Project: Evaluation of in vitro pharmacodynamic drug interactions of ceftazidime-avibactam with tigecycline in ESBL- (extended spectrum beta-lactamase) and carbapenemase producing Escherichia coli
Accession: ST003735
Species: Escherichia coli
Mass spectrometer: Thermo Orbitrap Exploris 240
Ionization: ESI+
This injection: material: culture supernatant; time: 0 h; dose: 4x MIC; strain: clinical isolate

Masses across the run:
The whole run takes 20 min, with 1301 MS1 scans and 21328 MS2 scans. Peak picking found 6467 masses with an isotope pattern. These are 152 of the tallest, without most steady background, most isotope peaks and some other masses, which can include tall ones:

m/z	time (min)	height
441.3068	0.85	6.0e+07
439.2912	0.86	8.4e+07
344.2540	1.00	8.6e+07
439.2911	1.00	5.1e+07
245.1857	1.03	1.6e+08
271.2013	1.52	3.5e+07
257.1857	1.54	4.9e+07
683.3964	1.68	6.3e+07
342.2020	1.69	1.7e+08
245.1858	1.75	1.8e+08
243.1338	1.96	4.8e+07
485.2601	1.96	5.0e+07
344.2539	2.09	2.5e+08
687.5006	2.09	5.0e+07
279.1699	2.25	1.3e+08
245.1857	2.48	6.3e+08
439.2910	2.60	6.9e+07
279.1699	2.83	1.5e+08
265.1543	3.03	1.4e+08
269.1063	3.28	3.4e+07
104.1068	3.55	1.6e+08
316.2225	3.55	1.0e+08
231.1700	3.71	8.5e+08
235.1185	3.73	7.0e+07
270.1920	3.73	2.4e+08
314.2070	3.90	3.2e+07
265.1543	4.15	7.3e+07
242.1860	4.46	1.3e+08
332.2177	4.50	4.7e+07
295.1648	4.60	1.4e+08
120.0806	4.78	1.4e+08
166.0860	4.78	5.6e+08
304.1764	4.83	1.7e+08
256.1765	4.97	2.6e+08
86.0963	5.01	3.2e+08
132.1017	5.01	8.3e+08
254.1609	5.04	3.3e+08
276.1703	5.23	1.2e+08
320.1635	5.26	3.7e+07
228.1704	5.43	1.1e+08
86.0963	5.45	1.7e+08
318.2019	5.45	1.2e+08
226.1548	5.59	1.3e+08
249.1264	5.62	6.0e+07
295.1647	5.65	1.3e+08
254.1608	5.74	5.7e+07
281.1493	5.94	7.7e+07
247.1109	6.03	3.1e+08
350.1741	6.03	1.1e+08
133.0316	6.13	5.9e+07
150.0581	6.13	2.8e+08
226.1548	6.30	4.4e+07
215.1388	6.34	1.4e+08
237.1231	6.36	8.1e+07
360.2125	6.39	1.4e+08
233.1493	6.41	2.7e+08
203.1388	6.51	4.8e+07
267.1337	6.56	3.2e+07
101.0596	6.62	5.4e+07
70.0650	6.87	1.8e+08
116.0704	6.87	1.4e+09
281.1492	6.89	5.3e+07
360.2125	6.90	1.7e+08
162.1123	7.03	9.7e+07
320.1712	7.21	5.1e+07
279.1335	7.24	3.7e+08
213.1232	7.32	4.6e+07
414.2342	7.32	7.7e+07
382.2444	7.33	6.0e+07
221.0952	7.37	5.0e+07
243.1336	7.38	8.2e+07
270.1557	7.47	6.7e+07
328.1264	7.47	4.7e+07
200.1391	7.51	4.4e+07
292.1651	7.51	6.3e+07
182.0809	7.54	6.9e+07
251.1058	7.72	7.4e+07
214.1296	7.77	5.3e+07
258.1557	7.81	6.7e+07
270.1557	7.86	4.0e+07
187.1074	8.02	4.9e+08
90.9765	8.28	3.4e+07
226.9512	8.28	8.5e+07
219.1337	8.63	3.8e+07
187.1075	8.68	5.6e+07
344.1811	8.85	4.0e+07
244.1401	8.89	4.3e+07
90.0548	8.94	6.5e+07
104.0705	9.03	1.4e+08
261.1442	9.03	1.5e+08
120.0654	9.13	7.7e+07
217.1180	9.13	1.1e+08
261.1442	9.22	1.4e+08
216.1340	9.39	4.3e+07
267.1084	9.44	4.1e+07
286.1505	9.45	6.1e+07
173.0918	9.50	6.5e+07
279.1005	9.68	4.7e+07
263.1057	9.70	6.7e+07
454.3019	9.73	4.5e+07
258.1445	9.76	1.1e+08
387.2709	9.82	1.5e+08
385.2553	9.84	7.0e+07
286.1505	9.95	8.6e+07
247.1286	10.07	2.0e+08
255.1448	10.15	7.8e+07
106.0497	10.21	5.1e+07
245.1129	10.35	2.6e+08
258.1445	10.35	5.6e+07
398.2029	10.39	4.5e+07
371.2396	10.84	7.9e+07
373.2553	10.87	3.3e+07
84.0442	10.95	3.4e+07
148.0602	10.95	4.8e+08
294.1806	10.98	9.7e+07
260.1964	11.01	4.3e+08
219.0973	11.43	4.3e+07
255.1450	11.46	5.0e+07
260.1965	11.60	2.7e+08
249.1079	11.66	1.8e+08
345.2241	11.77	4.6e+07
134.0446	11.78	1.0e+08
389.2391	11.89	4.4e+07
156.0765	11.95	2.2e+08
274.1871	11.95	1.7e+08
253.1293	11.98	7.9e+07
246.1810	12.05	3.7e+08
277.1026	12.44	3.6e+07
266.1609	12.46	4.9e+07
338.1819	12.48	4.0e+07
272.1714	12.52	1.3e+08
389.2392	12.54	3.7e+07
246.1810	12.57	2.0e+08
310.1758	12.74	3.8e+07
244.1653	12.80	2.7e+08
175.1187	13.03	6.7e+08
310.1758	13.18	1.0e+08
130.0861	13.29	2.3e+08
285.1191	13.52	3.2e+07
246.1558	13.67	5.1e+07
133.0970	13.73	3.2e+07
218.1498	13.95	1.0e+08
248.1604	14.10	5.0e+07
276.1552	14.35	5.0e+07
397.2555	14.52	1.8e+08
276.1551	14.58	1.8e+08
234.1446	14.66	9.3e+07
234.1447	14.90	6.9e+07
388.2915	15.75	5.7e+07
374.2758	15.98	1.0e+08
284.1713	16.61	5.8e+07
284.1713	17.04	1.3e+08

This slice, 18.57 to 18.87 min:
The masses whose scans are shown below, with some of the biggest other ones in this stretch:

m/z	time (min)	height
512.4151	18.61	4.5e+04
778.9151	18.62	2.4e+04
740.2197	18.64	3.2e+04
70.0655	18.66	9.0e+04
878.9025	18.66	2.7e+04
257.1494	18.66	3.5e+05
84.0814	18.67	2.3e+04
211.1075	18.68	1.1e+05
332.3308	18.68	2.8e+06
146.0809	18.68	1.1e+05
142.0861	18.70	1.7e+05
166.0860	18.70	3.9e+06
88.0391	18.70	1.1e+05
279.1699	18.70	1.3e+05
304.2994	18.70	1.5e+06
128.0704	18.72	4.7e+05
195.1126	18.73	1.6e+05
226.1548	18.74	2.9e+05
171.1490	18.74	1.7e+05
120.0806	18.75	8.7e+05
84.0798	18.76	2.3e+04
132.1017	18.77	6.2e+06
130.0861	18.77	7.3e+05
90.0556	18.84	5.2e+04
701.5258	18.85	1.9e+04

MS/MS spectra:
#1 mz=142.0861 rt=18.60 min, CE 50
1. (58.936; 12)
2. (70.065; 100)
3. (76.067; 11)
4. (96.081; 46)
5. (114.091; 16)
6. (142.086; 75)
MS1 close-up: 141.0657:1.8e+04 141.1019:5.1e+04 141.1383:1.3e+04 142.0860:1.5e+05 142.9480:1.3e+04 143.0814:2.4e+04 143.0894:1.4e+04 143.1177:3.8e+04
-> The ion is C7H12NO2+. Estimated probability 1.00.
Structure candidates for C7H11NO2 [M+H]+, most likely first: CC1OC(=O)C2CCCN12 0.18 | something else 0.82
Assigned peaks: m/z 70.065 C4H8N+ | m/z 96.081 C6H10N+ | m/z 114.091 C6H12NO+ | m/z 142.086 C7H12NO2+ (precursor)

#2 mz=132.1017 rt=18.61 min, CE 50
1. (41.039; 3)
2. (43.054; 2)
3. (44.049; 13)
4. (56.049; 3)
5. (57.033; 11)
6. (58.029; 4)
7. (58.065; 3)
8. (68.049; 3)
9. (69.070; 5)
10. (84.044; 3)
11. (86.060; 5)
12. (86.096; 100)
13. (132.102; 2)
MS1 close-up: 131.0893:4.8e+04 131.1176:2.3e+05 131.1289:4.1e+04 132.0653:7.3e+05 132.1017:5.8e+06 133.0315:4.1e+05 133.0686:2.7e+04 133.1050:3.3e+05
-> Level 3: C6H13NO2 | [M+H]+ | Leucine or isomer | CC(C)CC(N)C(=O)O Ambiguous: Norleucine (CCCCC(N)C(=O)O) fits too.
Assigned peaks: m/z 41.039 C3H5+ | m/z 43.054 C3H7+ | m/z 44.049 C2H6N+ | m/z 69.070 C5H9+ | m/z 86.096 C5H12N+ | m/z 132.102 C6H14NO2+ (precursor)

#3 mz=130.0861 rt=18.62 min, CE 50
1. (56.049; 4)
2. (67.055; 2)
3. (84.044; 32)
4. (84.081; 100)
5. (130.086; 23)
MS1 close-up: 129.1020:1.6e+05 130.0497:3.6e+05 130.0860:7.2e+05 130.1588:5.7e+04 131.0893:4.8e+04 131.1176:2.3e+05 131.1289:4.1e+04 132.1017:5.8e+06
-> The ion is C6H12NO2+. Estimated probability 1.00. Class: Carboxylic acids and derivatives.
Assigned peaks: m/z 56.049 C3H6N+ | m/z 84.044 C4H6NO+ | m/z 84.081 C5H10N+ | m/z 130.086 C6H12NO2+ (precursor)

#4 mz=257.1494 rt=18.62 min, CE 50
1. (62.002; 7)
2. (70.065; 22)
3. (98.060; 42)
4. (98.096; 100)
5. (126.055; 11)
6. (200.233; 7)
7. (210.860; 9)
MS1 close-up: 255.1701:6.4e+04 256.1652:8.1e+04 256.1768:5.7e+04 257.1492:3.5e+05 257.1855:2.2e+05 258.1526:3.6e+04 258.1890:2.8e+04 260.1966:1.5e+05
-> C12H21N2O4+; most likely C12H20N2O4 as [M+H]+. No structure assigned. Estimated probability 0.74.
Structure candidates for C12H20N2O4 [M+H]+, most likely first: CCC(C)C(NC(=O)CN1CCCC1=O)C(=O)O 0.10 | CC(C)CC(NC(=O)C1CCCN1C=O)C(=O)O (in silico) 0.06 | CCC(C)C(NC(=O)C1CCCN1C=O)C(=O)O (in silico) 0.05 | CC(C)CC(NC(=O)CN1CCCC1=O)C(=O)O 0.03 | something else 0.76
Assigned peaks: m/z 62.002 C4N+ | m/z 70.065 C4H8N+ | m/z 98.060 C5H8NO+ | m/z 98.096 C6H12N+ | m/z 126.055 C6H8NO2+

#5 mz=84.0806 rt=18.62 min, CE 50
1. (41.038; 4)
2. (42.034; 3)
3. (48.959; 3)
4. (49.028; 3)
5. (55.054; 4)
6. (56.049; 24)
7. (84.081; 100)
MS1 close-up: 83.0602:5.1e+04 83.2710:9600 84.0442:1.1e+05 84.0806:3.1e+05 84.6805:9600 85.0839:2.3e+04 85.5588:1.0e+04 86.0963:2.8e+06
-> The ion is C5H10N+. Estimated probability 0.98.
Assigned peaks: m/z 41.038 C3H5+ | m/z 42.034 C2H4N+ | m/z 55.054 C4H7+ | m/z 56.049 C3H6N+ | m/z 84.081 C5H10N+ (precursor)

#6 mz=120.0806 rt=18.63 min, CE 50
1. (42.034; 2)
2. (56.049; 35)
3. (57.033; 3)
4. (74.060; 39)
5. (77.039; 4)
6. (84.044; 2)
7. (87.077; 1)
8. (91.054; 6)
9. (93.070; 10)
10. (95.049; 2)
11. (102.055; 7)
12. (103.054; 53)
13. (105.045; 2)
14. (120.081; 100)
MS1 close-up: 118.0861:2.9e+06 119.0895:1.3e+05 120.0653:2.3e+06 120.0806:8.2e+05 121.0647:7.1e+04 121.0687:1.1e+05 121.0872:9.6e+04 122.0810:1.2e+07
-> The ion is C8H10N+. May be an in-source fragment. Estimated probability 1.00.
Assigned peaks: m/z 56.049 C3H6N+ | m/z 77.039 C6H5+ | m/z 91.054 C7H7+ | m/z 93.070 C7H9+ | m/z 103.054 C8H7+ | m/z 120.081 C8H10N+ (precursor)

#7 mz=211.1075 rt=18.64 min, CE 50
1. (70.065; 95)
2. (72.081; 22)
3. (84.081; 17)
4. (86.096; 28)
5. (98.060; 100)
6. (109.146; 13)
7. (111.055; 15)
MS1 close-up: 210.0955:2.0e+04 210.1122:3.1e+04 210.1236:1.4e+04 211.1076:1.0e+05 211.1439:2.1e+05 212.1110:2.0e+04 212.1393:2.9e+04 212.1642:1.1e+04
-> The ion is C10H15N2O3+. Estimated probability 0.99.
Structure candidates for C10H14N2O3 [M+H]+, most likely first: Cyclic-Pro-hyp, O=C1C2CC(O)CN2C(=O)C2CCCN12 0.11 | something else 0.89
Assigned peaks: m/z 70.065 C4H8N+ | m/z 72.081 C4H10N+ | m/z 84.081 C5H10N+ | m/z 86.096 C5H12N+ | m/z 98.060 C5H8NO+ | m/z 111.055 C5H7N2O+

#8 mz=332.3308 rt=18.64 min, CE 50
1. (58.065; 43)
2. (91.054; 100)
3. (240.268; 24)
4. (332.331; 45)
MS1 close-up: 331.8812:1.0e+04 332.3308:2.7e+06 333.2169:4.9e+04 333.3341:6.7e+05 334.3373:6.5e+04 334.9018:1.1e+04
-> Benzyl-dimethyl-tetradecylammonium, CCCCCCCCCCCCCC[N+](C)(C)Cc1ccccc1 or a close isomer (C23H42N, [M]+). Estimated probability 0.97.
Assigned peaks: m/z 58.065 C3H8N+ | m/z 91.054 C7H7+ | m/z 240.268 C16H34N+ | m/z 332.331 C23H42N+ (precursor)

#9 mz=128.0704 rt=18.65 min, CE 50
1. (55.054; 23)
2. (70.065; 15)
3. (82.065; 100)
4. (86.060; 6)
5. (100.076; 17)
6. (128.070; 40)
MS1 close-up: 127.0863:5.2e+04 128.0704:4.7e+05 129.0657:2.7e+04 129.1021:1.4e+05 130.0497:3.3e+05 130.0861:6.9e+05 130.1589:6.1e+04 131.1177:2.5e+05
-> The ion is C6H10NO2+. Estimated probability 1.00.
Structure candidates, most likely first: O=C(O)C1=NCCCC1 as [M+H]+ 0.31 | Isoguvacine, O=C(O)C1=CCNCC1 as [M+H]+ 0.07 | O=C(O)C1CCC(O)CN1 as [M+H-H2O]+ 0.04 | 4-Methylene-proline, C=C1CNC(C(=O)O)C1 as [M+H]+ 0.04 | something else 0.54
Assigned peaks: m/z 55.054 C4H7+ | m/z 70.065 C4H8N+ | m/z 82.065 C5H8N+ | m/z 86.060 C4H8NO+ | m/z 100.076 C5H10NO+ | m/z 128.070 C6H10NO2+ (precursor)

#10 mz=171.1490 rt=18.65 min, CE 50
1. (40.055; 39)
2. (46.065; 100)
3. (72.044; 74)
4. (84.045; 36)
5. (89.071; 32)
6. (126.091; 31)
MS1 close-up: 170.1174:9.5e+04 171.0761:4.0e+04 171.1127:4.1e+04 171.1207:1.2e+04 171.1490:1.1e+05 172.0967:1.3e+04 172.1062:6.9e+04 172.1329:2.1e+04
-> C9H19N2O+; most likely C9H18N2O as [M+H]+. No structure assigned. Estimated probability 0.96.
Assigned peaks: m/z 46.065 C2H8N+ | m/z 72.044 C3H6NO+ | m/z 84.045 C4H6NO+ | m/z 89.071 C3H9N2O+ | m/z 126.091 C7H12NO+

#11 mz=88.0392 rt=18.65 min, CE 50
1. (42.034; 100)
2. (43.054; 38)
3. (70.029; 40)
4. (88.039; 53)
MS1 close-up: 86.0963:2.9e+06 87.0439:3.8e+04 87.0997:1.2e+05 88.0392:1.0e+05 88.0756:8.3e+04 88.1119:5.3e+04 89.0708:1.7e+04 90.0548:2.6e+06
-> C3H6NO2+; most likely C3H5NO2 as [M+H]+. No structure assigned. Estimated probability 0.92.
Structure candidates for C3H5NO2 [M+H]+, most likely first: Dehydroalanine, C=C(N)C(=O)O 0.22 | aziridine-2-carboxylic acid, O=C(O)C1CN1 0.04 | Pyruvamide, CC(=O)C(N)=O 0.03 | something else 0.71
Assigned peaks: m/z 42.034 C2H4N+ | m/z 70.029 C3H4NO+ | m/z 88.039 C3H6NO2+ (precursor)

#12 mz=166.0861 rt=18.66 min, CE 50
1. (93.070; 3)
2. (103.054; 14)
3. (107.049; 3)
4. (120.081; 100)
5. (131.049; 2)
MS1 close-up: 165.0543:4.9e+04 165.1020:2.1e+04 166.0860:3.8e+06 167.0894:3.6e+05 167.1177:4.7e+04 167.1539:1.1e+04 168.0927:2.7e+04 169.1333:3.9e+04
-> [M+H]+ of Phenylalanine (C9H11NO2); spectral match. c1ccc(CC(N)C(=O)O)cc1.
Assigned peaks: m/z 93.070 C7H9+ | m/z 103.054 C8H7+ | m/z 107.049 C7H7O+ | m/z 120.081 C8H10N+ | m/z 131.049 C9H7O+

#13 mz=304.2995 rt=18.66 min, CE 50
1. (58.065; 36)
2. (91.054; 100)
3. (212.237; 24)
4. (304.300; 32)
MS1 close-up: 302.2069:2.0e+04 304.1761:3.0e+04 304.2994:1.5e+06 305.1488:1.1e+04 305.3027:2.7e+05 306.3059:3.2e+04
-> Benzododecinium, CCCCCCCCCCCC[N+](C)(C)Cc1ccccc1 or a close isomer (C21H38N, [M]+). Estimated probability 0.97.
Assigned peaks: m/z 58.065 C3H8N+ | m/z 91.054 C7H7+ | m/z 212.237 C14H30N+ | m/z 304.300 C21H38N+ (precursor)

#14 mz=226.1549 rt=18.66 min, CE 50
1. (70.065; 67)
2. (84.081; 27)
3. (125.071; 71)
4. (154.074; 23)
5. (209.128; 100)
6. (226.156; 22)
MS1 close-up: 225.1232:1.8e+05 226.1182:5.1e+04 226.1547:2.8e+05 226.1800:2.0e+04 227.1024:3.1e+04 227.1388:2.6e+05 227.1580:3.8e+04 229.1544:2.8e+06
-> C11H20N3O2+; most likely C11H19N3O2 as [M+H]+. No structure assigned. Estimated probability 0.82.
Assigned peaks: m/z 70.065 C4H8N+ | m/z 84.081 C5H10N+ | m/z 125.071 C6H9N2O+ | m/z 154.074 C7H10N2O2+• | m/z 209.128 C11H17N2O2+ | m/z 226.156 C11H20N3O2+ (precursor)

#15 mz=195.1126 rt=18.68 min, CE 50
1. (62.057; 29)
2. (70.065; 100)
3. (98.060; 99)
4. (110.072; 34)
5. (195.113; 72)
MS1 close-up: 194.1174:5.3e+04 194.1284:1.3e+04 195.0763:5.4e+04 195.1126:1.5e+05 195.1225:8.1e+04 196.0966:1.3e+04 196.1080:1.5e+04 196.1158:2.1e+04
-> The ion is C10H15N2O2+. Estimated probability 0.99. Class: Carboxylic acids and derivatives.
Assigned peaks: m/z 70.065 C4H8N+ | m/z 98.060 C5H8NO+ | m/z 195.113 C10H15N2O2+ (precursor)

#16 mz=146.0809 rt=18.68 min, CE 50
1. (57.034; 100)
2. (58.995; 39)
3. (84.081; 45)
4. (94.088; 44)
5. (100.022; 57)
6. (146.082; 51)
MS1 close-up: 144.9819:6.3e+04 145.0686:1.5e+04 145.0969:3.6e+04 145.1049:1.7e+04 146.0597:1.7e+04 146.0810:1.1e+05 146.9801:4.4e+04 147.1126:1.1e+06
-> The ion is C6H12NO3+. Estimated probability 0.91.
Assigned peaks: m/z 57.034 C3H5O+ | m/z 84.081 C5H10N+ | m/z 146.082 C6H12NO3+ (precursor)

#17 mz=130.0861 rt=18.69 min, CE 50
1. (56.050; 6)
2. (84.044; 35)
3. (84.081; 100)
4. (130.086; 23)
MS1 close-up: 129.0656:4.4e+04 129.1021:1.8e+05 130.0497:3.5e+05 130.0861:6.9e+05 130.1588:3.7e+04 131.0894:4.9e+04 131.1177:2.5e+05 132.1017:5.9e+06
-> The ion is C6H12NO2+. Estimated probability 1.00. Class: Carboxylic acids and derivatives. May be an in-source fragment.
Assigned peaks: m/z 56.050 C3H6N+ | m/z 84.044 C4H6NO+ | m/z 84.081 C5H10N+ | m/z 130.086 C6H12NO2+ (precursor)

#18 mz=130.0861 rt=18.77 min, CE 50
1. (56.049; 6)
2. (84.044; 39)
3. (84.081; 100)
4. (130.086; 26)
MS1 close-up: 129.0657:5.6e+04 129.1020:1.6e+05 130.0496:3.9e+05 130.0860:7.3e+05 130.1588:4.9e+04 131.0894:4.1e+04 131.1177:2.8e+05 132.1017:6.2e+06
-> The ion is C6H12NO2+. Estimated probability 1.00.
Assigned peaks: m/z 56.049 C3H6N+ | m/z 84.044 C4H6NO+ | m/z 84.081 C5H10N+ | m/z 130.086 C6H12NO2+ (precursor)

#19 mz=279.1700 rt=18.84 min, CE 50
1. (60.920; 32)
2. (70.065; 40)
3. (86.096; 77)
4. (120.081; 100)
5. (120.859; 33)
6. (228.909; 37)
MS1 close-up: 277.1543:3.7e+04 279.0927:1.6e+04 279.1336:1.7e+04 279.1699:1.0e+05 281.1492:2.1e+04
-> C15H23N2O3+; most likely C15H22N2O3 as [M+H]+. No structure assigned. Estimated probability 0.94. Class: Carboxylic acids and derivatives.
Structure candidates for C15H22N2O3 [M+H]+, most likely first: H-Leu-Phe-OH, CC(C)CC(N)C(=O)NC(Cc1ccccc1)C(=O)O 0.04 | H-Ile-Phe, CCC(C)C(N)C(=O)NC(Cc1ccccc1)C(=O)O 0.04 | Phenylalanylisoleucine, CCC(C)C(NC(=O)C(N)Cc1ccccc1)C(=O)O 0.04 | H-Phe-Leu-OH, CC(C)CC(NC(=O)C(N)Cc1ccccc1)C(=O)O 0.04 | something else 0.84
Assigned peaks: m/z 70.065 C4H8N+ | m/z 86.096 C5H12N+ | m/z 120.081 C8H10N+

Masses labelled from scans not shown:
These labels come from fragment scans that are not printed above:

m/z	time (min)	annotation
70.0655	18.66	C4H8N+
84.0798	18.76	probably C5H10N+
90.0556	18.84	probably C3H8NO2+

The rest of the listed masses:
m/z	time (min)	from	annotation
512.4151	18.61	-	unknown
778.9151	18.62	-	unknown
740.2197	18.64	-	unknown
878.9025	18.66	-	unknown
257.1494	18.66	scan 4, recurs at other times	probably C12H20N2O4 [M+H]+ (perhaps background, or a peak's tail)
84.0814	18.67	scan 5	C5H10N+
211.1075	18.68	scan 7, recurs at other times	C10H15N2O3+ (perhaps background, or a peak's tail)
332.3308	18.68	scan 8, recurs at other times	Benzyl-dimethyl-tetradecylammonium or an isomer, C23H42N [M]+, usually a lab contaminant (perhaps background, or a peak's tail)
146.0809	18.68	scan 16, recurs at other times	C6H12NO3+ (perhaps background, or a peak's tail)
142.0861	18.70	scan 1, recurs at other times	C7H12NO2+ (perhaps background, or a peak's tail)
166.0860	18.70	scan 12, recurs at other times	putatively Phenylalanine, C9H11NO2 [M+H]+ (perhaps background, or a peak's tail)
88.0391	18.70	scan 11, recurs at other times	probably C3H5NO2 [M+H]+ (perhaps background, or a peak's tail)
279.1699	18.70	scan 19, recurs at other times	probably C15H22N2O3 [M+H]+ (perhaps background, or a peak's tail)
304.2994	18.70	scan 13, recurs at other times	Benzododecinium or an isomer, C21H38N [M]+, usually a lab contaminant (perhaps background, or a peak's tail)
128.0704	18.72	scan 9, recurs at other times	C6H10NO2+ (perhaps background, or a peak's tail)
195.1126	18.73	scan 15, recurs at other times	C10H15N2O2+ (perhaps background, or a peak's tail)
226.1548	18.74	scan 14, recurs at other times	probably C11H19N3O2 [M+H]+ (perhaps background, or a peak's tail)
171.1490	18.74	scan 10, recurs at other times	probably C9H18N2O [M+H]+ (perhaps background, or a peak's tail)
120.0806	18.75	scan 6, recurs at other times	C8H10N+ (perhaps background, or a peak's tail)
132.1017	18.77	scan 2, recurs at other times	tentatively Leucine or an isomer, C6H13NO2 [M+H]+ (perhaps background, or a peak's tail)
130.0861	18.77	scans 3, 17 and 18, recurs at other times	C6H12NO2+ (perhaps background, or a peak's tail)
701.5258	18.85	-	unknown